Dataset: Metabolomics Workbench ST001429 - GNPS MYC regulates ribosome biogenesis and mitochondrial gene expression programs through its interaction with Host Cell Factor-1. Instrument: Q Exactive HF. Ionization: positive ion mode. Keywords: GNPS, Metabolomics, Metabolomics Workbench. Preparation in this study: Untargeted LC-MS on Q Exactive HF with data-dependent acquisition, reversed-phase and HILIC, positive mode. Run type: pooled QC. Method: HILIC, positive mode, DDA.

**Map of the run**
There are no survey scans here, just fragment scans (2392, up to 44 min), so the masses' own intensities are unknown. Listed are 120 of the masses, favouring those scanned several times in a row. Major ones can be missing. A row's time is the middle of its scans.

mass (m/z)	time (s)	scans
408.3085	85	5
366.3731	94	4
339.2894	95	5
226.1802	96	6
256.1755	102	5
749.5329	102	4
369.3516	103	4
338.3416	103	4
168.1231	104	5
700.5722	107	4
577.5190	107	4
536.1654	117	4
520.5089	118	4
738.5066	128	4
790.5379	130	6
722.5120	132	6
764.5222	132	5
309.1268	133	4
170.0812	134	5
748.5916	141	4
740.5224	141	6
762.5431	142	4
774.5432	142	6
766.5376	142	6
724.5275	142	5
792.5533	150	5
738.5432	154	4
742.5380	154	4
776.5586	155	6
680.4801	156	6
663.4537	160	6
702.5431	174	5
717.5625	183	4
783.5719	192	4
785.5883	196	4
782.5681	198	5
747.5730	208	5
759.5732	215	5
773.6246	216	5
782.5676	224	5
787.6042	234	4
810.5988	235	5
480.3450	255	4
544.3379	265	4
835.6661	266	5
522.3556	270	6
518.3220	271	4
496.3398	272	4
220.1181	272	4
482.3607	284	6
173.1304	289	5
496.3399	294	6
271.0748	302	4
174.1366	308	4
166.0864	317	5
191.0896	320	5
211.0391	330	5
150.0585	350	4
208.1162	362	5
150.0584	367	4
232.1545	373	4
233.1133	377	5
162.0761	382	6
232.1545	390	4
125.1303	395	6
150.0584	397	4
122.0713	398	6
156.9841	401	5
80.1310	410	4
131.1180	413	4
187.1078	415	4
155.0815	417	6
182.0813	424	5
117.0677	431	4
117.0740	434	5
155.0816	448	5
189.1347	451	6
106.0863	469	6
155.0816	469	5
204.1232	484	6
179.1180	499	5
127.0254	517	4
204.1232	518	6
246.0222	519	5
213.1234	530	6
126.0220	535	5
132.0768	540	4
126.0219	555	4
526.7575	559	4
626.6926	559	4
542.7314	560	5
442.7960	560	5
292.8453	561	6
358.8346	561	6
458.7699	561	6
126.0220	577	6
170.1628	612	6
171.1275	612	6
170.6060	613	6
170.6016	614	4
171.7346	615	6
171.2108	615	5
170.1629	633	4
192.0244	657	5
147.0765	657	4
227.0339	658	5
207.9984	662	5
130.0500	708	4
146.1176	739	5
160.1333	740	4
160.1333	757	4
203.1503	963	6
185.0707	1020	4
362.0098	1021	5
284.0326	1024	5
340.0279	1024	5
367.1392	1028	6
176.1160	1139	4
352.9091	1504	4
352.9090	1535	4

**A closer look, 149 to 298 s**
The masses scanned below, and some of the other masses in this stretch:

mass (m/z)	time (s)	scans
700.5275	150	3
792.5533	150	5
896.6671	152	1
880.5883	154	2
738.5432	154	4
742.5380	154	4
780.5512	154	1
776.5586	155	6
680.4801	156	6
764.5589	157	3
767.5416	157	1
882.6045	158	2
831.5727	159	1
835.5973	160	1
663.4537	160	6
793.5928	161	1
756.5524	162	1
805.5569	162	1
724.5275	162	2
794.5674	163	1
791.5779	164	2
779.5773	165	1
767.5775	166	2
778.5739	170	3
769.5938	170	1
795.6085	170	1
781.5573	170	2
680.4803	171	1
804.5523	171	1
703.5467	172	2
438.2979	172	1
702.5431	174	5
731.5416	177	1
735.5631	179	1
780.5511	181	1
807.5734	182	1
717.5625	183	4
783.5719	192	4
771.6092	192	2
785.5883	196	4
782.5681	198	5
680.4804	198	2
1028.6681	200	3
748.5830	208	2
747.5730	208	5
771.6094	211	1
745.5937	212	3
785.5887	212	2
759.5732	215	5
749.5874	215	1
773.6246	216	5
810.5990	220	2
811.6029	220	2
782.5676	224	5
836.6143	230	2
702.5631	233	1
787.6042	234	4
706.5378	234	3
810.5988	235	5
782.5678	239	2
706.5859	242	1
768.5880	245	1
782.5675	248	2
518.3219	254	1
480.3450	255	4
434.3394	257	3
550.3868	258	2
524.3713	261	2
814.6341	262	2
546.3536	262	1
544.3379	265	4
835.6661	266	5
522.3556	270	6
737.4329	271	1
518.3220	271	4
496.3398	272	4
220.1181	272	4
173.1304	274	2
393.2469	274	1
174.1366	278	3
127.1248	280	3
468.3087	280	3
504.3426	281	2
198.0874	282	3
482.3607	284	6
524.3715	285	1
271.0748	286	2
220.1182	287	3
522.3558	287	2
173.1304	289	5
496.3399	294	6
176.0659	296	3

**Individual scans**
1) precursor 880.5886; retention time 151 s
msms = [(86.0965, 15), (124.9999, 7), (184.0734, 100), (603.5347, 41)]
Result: The ion is C45H87NO13P+. A better scan would help confirm this.
Peaks:
- 124.9999 C2H6O4P+
- 184.0734 C5H15NO4P+
- 603.5347 C39H71O4+

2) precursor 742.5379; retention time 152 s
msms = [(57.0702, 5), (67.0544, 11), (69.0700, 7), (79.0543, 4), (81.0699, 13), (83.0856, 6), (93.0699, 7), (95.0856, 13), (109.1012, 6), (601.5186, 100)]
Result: Fragments are those of a phosphatidylethanolamine. Mass fits PE 36:3, C41H76NO8P, as [M+H]+.
Peaks:
- 57.0702 C4H9+
- 67.0544 C5H7+
- 69.0700 C5H9+
- 79.0543 C6H7+
- 81.0699 C6H9+
- 83.0856 C6H11+
- 93.0699 C7H9+
- 95.0856 C7H11+
- 109.1012 C8H13+
- 601.5186 C39H69O4+

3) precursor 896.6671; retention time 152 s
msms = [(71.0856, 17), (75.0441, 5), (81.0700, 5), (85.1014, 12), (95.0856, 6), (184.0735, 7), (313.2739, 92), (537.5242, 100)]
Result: Fragments with one fitting formula: 95.0856 C7H11+, 85.1014 C6H13+, 71.0856 C5H11+.

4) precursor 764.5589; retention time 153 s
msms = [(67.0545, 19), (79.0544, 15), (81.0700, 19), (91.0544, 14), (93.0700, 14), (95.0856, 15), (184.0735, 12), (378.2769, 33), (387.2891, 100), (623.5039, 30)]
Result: The ion is C44H79NO7P+.
Peaks:
- 67.0545 C5H7+
- 79.0544 C6H7+
- 81.0700 C6H9+
- 91.0544 C7H7+
- 93.0700 C7H9+
- 95.0856 C7H11+
- 184.0735 C5H15NO4P+
- 378.2769 C19H41NO4P+
- 387.2891 C25H39O3+
- 623.5039 C41H67O4+

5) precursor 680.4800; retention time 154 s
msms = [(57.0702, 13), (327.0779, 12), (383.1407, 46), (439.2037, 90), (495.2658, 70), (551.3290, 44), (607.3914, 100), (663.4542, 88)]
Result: [M+NH4]+ of C42H63O4P, probably Tris(2,4-di-tert-butylphenyl)phosphate, CC(C)(C)c1ccc(OP(=O)(Oc2ccc(C(C)(C)C)cc2C(C)(C)C)Oc2ccc(C(C)(C)C)cc2C(C)(C)C)c(C(C)(C)C)c1.
Candidates for C42H63O4P [M+NH4]+, with the chance of each:
- 0.73 Tris(2,4-di-tert-butylphenyl)phosphate, CC(C)(C)c1ccc(OP(=O)(Oc2ccc(C(C)(C)C)cc2C(C)(C)C)Oc2ccc(C(C)(C)C)cc2C(C)(C)C)c(C(C)(C)C)c1
- 0.27 not listed
Peaks:
- 57.0702 C4H9+ from *C(C)(C)C
- 327.0779 C18H16O4P+
- 383.1407 C22H24O4P+
- 439.2037 C26H32O4P+
- 495.2658 C30H40O4P+
- 551.3290 C34H48O4P+
- 607.3914 C38H56O4P+
- 663.4542 C42H64O4P+

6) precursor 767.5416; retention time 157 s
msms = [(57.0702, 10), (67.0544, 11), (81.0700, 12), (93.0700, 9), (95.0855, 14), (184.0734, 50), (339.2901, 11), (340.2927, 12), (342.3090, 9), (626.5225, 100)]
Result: The ion is C43H77NO8P+. The selected precursor is its M+1 isotope peak.

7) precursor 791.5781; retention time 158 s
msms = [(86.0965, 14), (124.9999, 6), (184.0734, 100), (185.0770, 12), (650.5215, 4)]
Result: Probably PC O-38:7, C46H80NO7P, as [M+H]+. The selected precursor is its M+1 isotope peak.

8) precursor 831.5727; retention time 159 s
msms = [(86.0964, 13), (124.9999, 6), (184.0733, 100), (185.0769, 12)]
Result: Best ion formula, uncertain: C46H82NNaO8P+. The selected precursor is its M+1 isotope peak.

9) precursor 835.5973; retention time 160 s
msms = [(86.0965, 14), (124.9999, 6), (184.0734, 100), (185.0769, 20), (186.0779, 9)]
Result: Best ion formula, uncertain: C47H84N2O8P+. This ion alone may not settle the call.
Peaks:
- 86.0965 C5H12N+
- 124.9999 C2H6O4P+
- 184.0734 C5H15NO4P+

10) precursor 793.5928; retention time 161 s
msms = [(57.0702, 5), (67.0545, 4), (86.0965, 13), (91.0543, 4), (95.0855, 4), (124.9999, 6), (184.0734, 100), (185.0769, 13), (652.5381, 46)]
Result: Probably PC O-38:6, C46H82NO7P, as [M+H]+. The selected precursor is its M+1 isotope peak.

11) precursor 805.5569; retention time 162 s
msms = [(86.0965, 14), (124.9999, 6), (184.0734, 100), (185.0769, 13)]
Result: Best ion formula, uncertain: C44H80NNaO8P+. The selected precursor is its M+1 isotope peak.

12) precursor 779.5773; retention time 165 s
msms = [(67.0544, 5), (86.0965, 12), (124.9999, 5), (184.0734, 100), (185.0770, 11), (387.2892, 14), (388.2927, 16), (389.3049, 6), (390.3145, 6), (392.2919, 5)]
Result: Probably PE O-40:6, C45H80NO7P, as [M+H]+. The selected precursor is its M+1 isotope peak.

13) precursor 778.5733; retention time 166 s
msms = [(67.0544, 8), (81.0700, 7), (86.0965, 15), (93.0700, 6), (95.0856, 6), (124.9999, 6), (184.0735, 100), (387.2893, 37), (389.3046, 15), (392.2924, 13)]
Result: Best ion formula, uncertain: C45H81NO7P+. Likely class: Glycerophospholipids.
Peaks:
- 67.0544 C5H7+
- 81.0700 C6H9+
- 86.0965 C5H12N+
- 93.0700 C7H9+
- 95.0856 C7H11+
- 124.9999 C2H6O4P+
- 184.0735 C5H15NO4P+
- 387.2893 C25H39O3+
- 389.3046 C25H41O3+
- 392.2924 C20H43NO4P+

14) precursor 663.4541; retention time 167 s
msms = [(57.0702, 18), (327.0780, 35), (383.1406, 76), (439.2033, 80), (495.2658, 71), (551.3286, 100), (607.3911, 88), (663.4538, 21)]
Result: This mass peaks at the same time as that of scan 5, and the two masses fit one molecule, C42H63O4P, as [M+NH4]+ there and [M+H]+ here. From this scan alone: Precursor loses C4H8 to 607.3911. Formula candidates: C42H64O4P+ 0.58. Top candidate: [M+H]+ of C42H63O4P. Under C42H64O4P+: fragments: 607.3911 C38H56O4P+, 551.3286 C34H48O4P+, 495.2658 C30H40O4P+, 439.2033 C26H32O4P+, 383.1406 C22H24O4P+, 327.0780 C18H16O4P+, 57.0702 C4H9+. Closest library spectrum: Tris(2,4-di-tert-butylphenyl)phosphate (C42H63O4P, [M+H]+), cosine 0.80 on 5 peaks; too weak to name it.

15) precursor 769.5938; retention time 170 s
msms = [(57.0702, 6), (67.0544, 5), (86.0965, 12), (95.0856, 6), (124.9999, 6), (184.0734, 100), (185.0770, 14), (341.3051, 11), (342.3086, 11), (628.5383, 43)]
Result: Probably PC O-36:4, C44H82NO7P, as [M+H]+. The selected precursor is its M+1 isotope peak.

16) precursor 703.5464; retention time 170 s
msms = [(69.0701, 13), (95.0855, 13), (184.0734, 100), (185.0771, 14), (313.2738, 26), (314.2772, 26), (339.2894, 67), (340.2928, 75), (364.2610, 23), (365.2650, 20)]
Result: The ion is C39H77NO7P+. The selected precursor is its M+1 isotope peak.

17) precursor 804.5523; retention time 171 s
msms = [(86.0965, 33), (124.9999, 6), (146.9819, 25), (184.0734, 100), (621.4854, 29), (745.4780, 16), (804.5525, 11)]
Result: Best ion formula, uncertain: C44H80NNaO8P+. Likely class: Glycerophospholipids.
Peaks:
- 86.0965 C5H12N+
- 146.9819 C2H5NaO4P+
- 745.4780 C41H71NaO8P+
- 804.5525 C44H80NNaO8P+ precursor

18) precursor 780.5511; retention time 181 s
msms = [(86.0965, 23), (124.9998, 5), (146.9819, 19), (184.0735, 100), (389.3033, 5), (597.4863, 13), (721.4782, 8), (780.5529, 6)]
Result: Probably PC 36:5, C44H78NO8P, as [M+H]+.
Peaks:
- 86.0965 C5H12N+
- 124.9998 C2H6O4P+
- 184.0735 C5H15NO4P+
- 780.5529 C44H79NO8P+ precursor

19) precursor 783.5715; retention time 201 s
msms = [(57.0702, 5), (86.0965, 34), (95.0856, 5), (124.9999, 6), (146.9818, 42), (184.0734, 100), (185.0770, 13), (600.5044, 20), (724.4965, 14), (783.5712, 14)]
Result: The ion is C42H82NNaO8P+. Likely class: Glycerophospholipids. The selected precursor is its M+1 isotope peak.

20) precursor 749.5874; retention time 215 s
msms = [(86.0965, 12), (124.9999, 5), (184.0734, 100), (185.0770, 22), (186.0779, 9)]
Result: Probably PC 33:0, C41H82NO8P, as [M+H]+. The selected precursor is its M+1 isotope peak.

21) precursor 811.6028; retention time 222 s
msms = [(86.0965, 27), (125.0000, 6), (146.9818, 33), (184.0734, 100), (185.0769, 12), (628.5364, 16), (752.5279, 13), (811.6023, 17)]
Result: Probably PC 38:4, C46H84NO8P, as [M+H]+. The selected precursor is its M+1 isotope peak.

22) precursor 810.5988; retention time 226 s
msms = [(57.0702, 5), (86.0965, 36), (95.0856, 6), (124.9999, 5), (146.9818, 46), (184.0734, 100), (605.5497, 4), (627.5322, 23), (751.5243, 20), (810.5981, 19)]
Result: Likely formula C46H84NO8P ([M+H]+, ion C46H85NO8P+).
Peaks:
- 57.0702 C4H9+
- 86.0965 C5H12N+
- 95.0856 C7H11+
- 124.9999 C2H6O4P+
- 184.0734 C5H15NO4P+
- 605.5497 C39H73O4+
- 810.5981 C46H85NO8P+ precursor

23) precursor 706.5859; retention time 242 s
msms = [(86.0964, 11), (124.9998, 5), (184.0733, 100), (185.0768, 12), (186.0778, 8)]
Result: Fragments with one fitting formula: 86.0964 C5H12N+. Formula candidates: C38H81N3O6P+ 0.29.

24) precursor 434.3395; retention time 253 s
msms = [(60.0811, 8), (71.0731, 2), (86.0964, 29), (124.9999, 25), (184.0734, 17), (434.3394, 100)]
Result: Likely formula C23H48NO4P ([M+H]+, ion C23H49NO4P+).
Peaks:
- 60.0811 C3H10N+
- 86.0964 C5H12N+
- 124.9999 C2H6O4P+
- 184.0734 C5H15NO4P+
- 434.3394 C23H49NO4P+ precursor

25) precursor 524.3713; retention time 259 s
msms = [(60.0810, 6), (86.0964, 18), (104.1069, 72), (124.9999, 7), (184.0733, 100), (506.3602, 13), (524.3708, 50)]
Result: lysophosphatidylcholine; LPC 18:0; C26H54NO7P; [M+H]+.
Peaks:
- 60.0810 C3H10N+
- 86.0964 C5H12N+
- 104.1069 C5H14NO+
- 124.9999 C2H6O4P+
- 184.0733 C5H15NO4P+
- 506.3602 C26H53NO6P+
- 524.3708 C26H55NO7P+ precursor

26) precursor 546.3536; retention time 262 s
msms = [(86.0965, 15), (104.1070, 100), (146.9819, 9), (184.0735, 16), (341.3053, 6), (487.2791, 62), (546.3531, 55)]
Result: Elutes with scan 25, and the two masses fit one molecule, C26H54NO7P, as [M+H]+ there and [M+Na]+ here. That would make the ion C26H54NNaO7P+.
Peaks:
- 86.0965 C5H12N+
- 104.1070 C5H14NO+
- 146.9819 C2H5NaO4P+
- 341.3053 C21H41O3+
- 487.2791 C23H45NaO7P+
- 546.3531 C26H54NNaO7P+ precursor

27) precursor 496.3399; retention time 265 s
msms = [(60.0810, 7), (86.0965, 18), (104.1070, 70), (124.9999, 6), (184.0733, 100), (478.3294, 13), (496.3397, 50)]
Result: Lipid: LPC 16:0 (C24H50NO7P, [M+H]+).
Peaks:
- 60.0810 C3H10N+
- 86.0965 C5H12N+
- 104.1070 C5H14NO+
- 124.9999 C2H6O4P+
- 184.0733 C5H15NO4P+
- 478.3294 C24H49NO6P+
- 496.3397 C24H51NO7P+ precursor

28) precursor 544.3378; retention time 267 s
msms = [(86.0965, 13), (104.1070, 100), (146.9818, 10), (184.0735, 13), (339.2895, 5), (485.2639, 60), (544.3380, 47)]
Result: [M+Na]+ of LPC 18:1, C26H52NO7P; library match, given at the level the spectrum supports.
Peaks:
- 86.0965 C5H12N+
- 104.1070 C5H14NO+
- 146.9818 C2H5NaO4P+
- 339.2895 C21H39O3+
- 485.2639 C23H43NaO7P+
- 544.3380 C26H52NNaO7P+ precursor

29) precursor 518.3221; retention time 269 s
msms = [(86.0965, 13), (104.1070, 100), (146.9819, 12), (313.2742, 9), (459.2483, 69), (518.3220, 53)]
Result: Comes out with scan 27, and together they fit one molecule, C24H50NO7P, as [M+H]+ there and [M+Na]+ here. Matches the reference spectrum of LPC 16:0: C24H50NO7P, ion [M+Na]+. The spectrum gives chain length, not branching or attachment site.
Peaks:
- 86.0965 C5H12N+
- 104.1070 C5H14NO+
- 146.9819 C2H5NaO4P+
- 313.2742 C19H37O3+
- 459.2483 C21H41NaO7P+
- 518.3220 C24H50NNaO7P+ precursor

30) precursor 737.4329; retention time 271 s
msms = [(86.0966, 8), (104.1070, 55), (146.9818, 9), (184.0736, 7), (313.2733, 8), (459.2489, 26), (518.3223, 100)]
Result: Fragments with one fitting formula: 104.1070 C5H14NO+, 86.0966 C5H12N+.

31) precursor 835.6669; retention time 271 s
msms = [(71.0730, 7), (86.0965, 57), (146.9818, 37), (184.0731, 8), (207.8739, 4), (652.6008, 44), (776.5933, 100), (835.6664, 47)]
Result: [M+Na]+ of SM 42:2;O2, C47H93N2O6P.
Peaks:
- 86.0965 C5H12N+
- 146.9818 C2H5NaO4P+
- 652.6008 C42H79NNaO2+
- 776.5933 C44H84NNaO6P+
- 835.6664 C47H93N2NaO6P+ precursor

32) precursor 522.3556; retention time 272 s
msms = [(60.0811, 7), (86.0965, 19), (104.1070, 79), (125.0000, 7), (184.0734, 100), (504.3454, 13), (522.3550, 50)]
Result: [M+H]+ of LPC 18:1, C26H52NO7P (rule-based lipid annotation).
Peaks:
- 60.0811 C3H10N+
- 86.0965 C5H12N+
- 104.1070 C5H14NO+
- 125.0000 C2H6O4P+
- 184.0734 C5H15NO4P+
- 504.3454 C26H51NO6P+
- 522.3550 C26H53NO7P+ precursor

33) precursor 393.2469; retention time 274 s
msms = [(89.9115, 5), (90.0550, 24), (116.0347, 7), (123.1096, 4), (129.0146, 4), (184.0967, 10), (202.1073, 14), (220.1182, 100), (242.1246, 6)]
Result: Fragments with one fitting formula: 116.0347 C4H6NO3+, 90.0550 C3H8NO2+.

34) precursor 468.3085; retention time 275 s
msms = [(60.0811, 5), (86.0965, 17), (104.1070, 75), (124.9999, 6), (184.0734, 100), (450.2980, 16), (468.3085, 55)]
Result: Fragments are those of a lysophosphatidylcholine. Mass fits LPC 14:0, C22H46NO7P, as [M+H]+. Branching and the place of the chain on the backbone are not determined.
Peaks:
- 60.0811 C3H10N+
- 86.0965 C5H12N+
- 104.1070 C5H14NO+
- 124.9999 C2H6O4P+
- 184.0734 C5H15NO4P+
- 450.2980 C22H45NO6P+
- 468.3085 C22H47NO7P+ precursor

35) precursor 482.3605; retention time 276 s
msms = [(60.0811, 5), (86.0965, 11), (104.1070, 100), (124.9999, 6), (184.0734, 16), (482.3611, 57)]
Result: [M+H]+ of LPC O-16:0, C24H52NO6P; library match, given at the level the spectrum supports.
Peaks:
- 60.0811 C3H10N+
- 86.0965 C5H12N+
- 104.1070 C5H14NO+
- 124.9999 C2H6O4P+
- 184.0734 C5H15NO4P+
- 482.3611 C24H53NO6P+ precursor

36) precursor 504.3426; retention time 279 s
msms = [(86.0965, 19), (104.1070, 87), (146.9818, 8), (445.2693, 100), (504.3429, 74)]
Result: Elutes with scan 35, and together they fit one molecule, C24H52NO6P, as [M+H]+ there and [M+Na]+ here. A weak lead: LPC O-16:0, C24H52NO6P, [M+Na]+.
Peaks:
- 86.0965 C5H12N+
- 104.1070 C5H14NO+
- 146.9818 C2H5NaO4P+
- 445.2693 C21H43NaO6P+
- 504.3429 C24H52NNaO6P+ precursor

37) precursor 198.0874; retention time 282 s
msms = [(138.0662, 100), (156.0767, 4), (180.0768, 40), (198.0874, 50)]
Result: Likely formula C8H11N3O3 ([M+H]+, ion C8H12N3O3+).
Candidates for C8H11N3O3 [M+H]+, with the chance of each:
- 0.49 3-(2-acetamido-1H-imidazol-5-yl)propanoic acid, CC(=O)Nc1ncc(CCC(=O)O)[nH]1
- 0.51 not listed
Peaks:
- 138.0662 C6H8N3O+
- 156.0767 C6H10N3O2+
- 180.0768 C8H10N3O2+
- 198.0874 C8H12N3O3+ precursor

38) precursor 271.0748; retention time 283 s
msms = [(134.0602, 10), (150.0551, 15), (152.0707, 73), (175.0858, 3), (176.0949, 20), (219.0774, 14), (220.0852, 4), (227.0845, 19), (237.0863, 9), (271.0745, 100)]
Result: Tentatively Cc1ncc(CO)c(C2NC(C(=O)O)CS2)c1O (C11H14N2O4S, [M+H]+). Likely class: Carboxylic acids and derivatives.
Candidates for C11H14N2O4S [M+H]+, with the chance of each:
- 0.55 Cc1ncc(CO)c(C2NC(C(=O)O)CS2)c1O
- 0.07 Cc1ncc(CO)c(C=NC(CS)C(=O)O)c1O (in silico)
- 0.38 not listed
Peaks:
- 134.0602 C8H8NO+
- 150.0551 C8H8NO2+
- 152.0707 C8H10NO2+
- 175.0858 C10H11N2O+
- 176.0949 C10H12N2O+•
- 219.0774 C11H11N2O3+
- 227.0845 C10H15N2O2S+
- 237.0863 C11H13N2O4+
- 271.0745 C11H15N2O4S+ precursor

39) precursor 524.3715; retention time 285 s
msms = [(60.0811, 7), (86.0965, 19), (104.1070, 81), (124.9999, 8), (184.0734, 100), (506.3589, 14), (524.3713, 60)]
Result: LPC 18:0, C26H54NO7P, [M+H]+; lysophosphatidylcholine by its class-specific fragments.
Peaks:
- 60.0811 C3H10N+
- 86.0965 C5H12N+
- 104.1070 C5H14NO+
- 124.9999 C2H6O4P+
- 184.0734 C5H15NO4P+
- 524.3713 C26H55NO7P+ precursor

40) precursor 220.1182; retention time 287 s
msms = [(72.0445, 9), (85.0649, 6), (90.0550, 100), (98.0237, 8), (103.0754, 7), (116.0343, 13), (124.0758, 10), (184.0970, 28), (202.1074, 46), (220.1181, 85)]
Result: Level 2: pantothenic acid | C9H17NO5 | [M+H]+ | CC(C)(CO)C(O)C(=O)NCCC(=O)O.
Peaks:
- 72.0445 C3H6NO+
- 85.0649 C5H9O+
- 90.0550 C3H8NO2+
- 98.0237 C4H4NO2+
- 103.0754 C5H11O2+ from *C(O)C(C)(C)CO
- 116.0343 C4H6NO3+ from *C(=O)NCCC(=O)O
- 124.0758 C7H10NO+
- 184.0970 C9H14NO3+
- 202.1074 C9H16NO4+
- 220.1181 C9H18NO5+ precursor

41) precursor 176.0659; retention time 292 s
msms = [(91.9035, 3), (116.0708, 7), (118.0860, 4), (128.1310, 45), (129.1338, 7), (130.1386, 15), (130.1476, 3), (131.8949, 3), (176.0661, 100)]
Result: Unassigned.

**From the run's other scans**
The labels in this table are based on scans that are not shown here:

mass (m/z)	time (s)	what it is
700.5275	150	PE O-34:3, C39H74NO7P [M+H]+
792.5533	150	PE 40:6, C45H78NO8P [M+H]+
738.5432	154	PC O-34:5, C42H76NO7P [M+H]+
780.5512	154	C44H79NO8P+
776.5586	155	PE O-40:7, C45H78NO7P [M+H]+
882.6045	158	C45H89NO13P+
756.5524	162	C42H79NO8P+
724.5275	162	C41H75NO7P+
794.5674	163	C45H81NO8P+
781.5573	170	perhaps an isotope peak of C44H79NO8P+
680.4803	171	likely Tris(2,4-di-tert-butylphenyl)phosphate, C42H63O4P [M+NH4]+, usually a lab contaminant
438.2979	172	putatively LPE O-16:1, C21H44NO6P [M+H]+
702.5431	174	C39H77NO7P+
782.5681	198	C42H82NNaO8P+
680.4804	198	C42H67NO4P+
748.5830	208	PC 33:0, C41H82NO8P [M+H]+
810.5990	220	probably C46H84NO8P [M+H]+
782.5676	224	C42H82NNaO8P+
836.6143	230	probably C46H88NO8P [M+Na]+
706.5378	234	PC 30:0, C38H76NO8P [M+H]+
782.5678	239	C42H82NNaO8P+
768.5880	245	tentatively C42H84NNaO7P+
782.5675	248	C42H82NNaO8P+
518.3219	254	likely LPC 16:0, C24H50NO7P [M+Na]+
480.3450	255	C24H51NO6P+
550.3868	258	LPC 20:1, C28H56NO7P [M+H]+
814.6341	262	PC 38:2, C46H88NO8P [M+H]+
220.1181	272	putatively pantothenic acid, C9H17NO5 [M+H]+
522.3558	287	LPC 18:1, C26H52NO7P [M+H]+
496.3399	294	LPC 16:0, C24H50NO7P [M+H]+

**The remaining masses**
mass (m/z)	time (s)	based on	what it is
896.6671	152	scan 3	not assigned
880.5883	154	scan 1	probably C45H87NO13P+
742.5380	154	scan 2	PE 36:3, C41H76NO8P [M+H]+
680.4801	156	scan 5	likely Tris(2,4-di-tert-butylphenyl)phosphate, C42H63O4P [M+NH4]+, usually a lab contaminant
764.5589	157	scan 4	C44H79NO7P+
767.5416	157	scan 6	perhaps an isotope peak of C43H77NO8P+
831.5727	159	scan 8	perhaps an isotope peak of C46H82NNaO8P+
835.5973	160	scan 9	tentatively C47H84N2O8P+
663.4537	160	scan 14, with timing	probably [M+H]+ of the molecule that gives 680.4801 (likely Tris(2,4-di-tert-butylphenyl)phosphate), usually a lab contaminant
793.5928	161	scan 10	perhaps an isotope peak of C46H83NO7P+
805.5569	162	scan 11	perhaps an isotope peak of C44H80NNaO8P+
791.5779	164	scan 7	perhaps an isotope peak of C46H81NO7P+
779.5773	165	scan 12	perhaps an isotope peak of C45H81NO7P+
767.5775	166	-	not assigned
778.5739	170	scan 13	tentatively C45H81NO7P+
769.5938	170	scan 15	perhaps an isotope peak of C44H83NO7P+
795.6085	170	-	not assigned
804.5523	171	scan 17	tentatively C44H80NNaO8P+
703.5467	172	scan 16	perhaps an isotope peak of C39H77NO7P+
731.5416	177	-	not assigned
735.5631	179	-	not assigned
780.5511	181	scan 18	likely PC 36:5, C44H78NO8P [M+H]+
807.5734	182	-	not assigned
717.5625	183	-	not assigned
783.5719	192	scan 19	perhaps an isotope peak of C42H82NNaO8P+
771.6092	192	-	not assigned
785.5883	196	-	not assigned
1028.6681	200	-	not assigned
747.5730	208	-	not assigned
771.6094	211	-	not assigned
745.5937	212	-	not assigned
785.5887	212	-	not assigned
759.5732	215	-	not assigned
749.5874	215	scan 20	perhaps an isotope peak of C41H83NO8P+
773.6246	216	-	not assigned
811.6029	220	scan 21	perhaps an isotope peak of C46H85NO8P+
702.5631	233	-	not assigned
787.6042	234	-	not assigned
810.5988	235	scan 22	probably C46H84NO8P [M+H]+
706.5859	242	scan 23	not assigned
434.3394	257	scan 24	probably C23H48NO4P [M+H]+
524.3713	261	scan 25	LPC 18:0, C26H54NO7P [M+H]+
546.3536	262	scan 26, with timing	probably [M+Na]+ of the molecule that gives 524.3713 (LPC 18:0)
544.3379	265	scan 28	putatively LPC 18:1, C26H52NO7P [M+Na]+
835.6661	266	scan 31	SM 42:2;O2, C47H93N2O6P [M+Na]+
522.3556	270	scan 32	LPC 18:1, C26H52NO7P [M+H]+
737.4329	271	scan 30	not assigned
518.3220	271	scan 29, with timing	probably [M+Na]+ of the molecule that gives 496.3398 (LPC 16:0)
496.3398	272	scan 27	LPC 16:0, C24H50NO7P [M+H]+
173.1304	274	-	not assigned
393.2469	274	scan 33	not assigned
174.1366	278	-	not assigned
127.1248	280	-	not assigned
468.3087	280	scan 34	LPC 14:0, C22H46NO7P [M+H]+
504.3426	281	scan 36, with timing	probably [M+Na]+ of the molecule that gives 482.3607 (putatively LPC O-16:0)
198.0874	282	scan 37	probably C8H11N3O3 [M+H]+
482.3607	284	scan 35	putatively LPC O-16:0, C24H52NO6P [M+H]+
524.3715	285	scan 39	LPC 18:0, C26H54NO7P [M+H]+
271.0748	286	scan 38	tentatively Cc1ncc(CO)c(C2NC(C(=O)O)CS2)c1O, C11H14N2O4S [M+H]+
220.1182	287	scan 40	putatively pantothenic acid, C9H17NO5 [M+H]+
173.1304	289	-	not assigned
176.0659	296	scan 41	not assigned

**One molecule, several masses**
- At 156 s, 2 masses probably come from one molecule, likely Tris(2,4-di-tert-butylphenyl)phosphate (C42H63O4P), usually a lab contaminant: 680.4801 [M+NH4]+ and 663.4537 [M+H]+.
- At 261 s, 2 masses probably come from one molecule, LPC 18:0 (C26H54NO7P): 524.3713 [M+H]+ and 546.3536 [M+Na]+.
- At 272 s, 2 masses probably come from one molecule, LPC 16:0 (C24H50NO7P): 496.3398 [M+H]+ and 518.3220 [M+Na]+.
- At 284 s, 2 masses probably come from one molecule, putatively LPC O-16:0 (C24H52NO6P): 482.3607 [M+H]+ and 504.3426 [M+Na]+.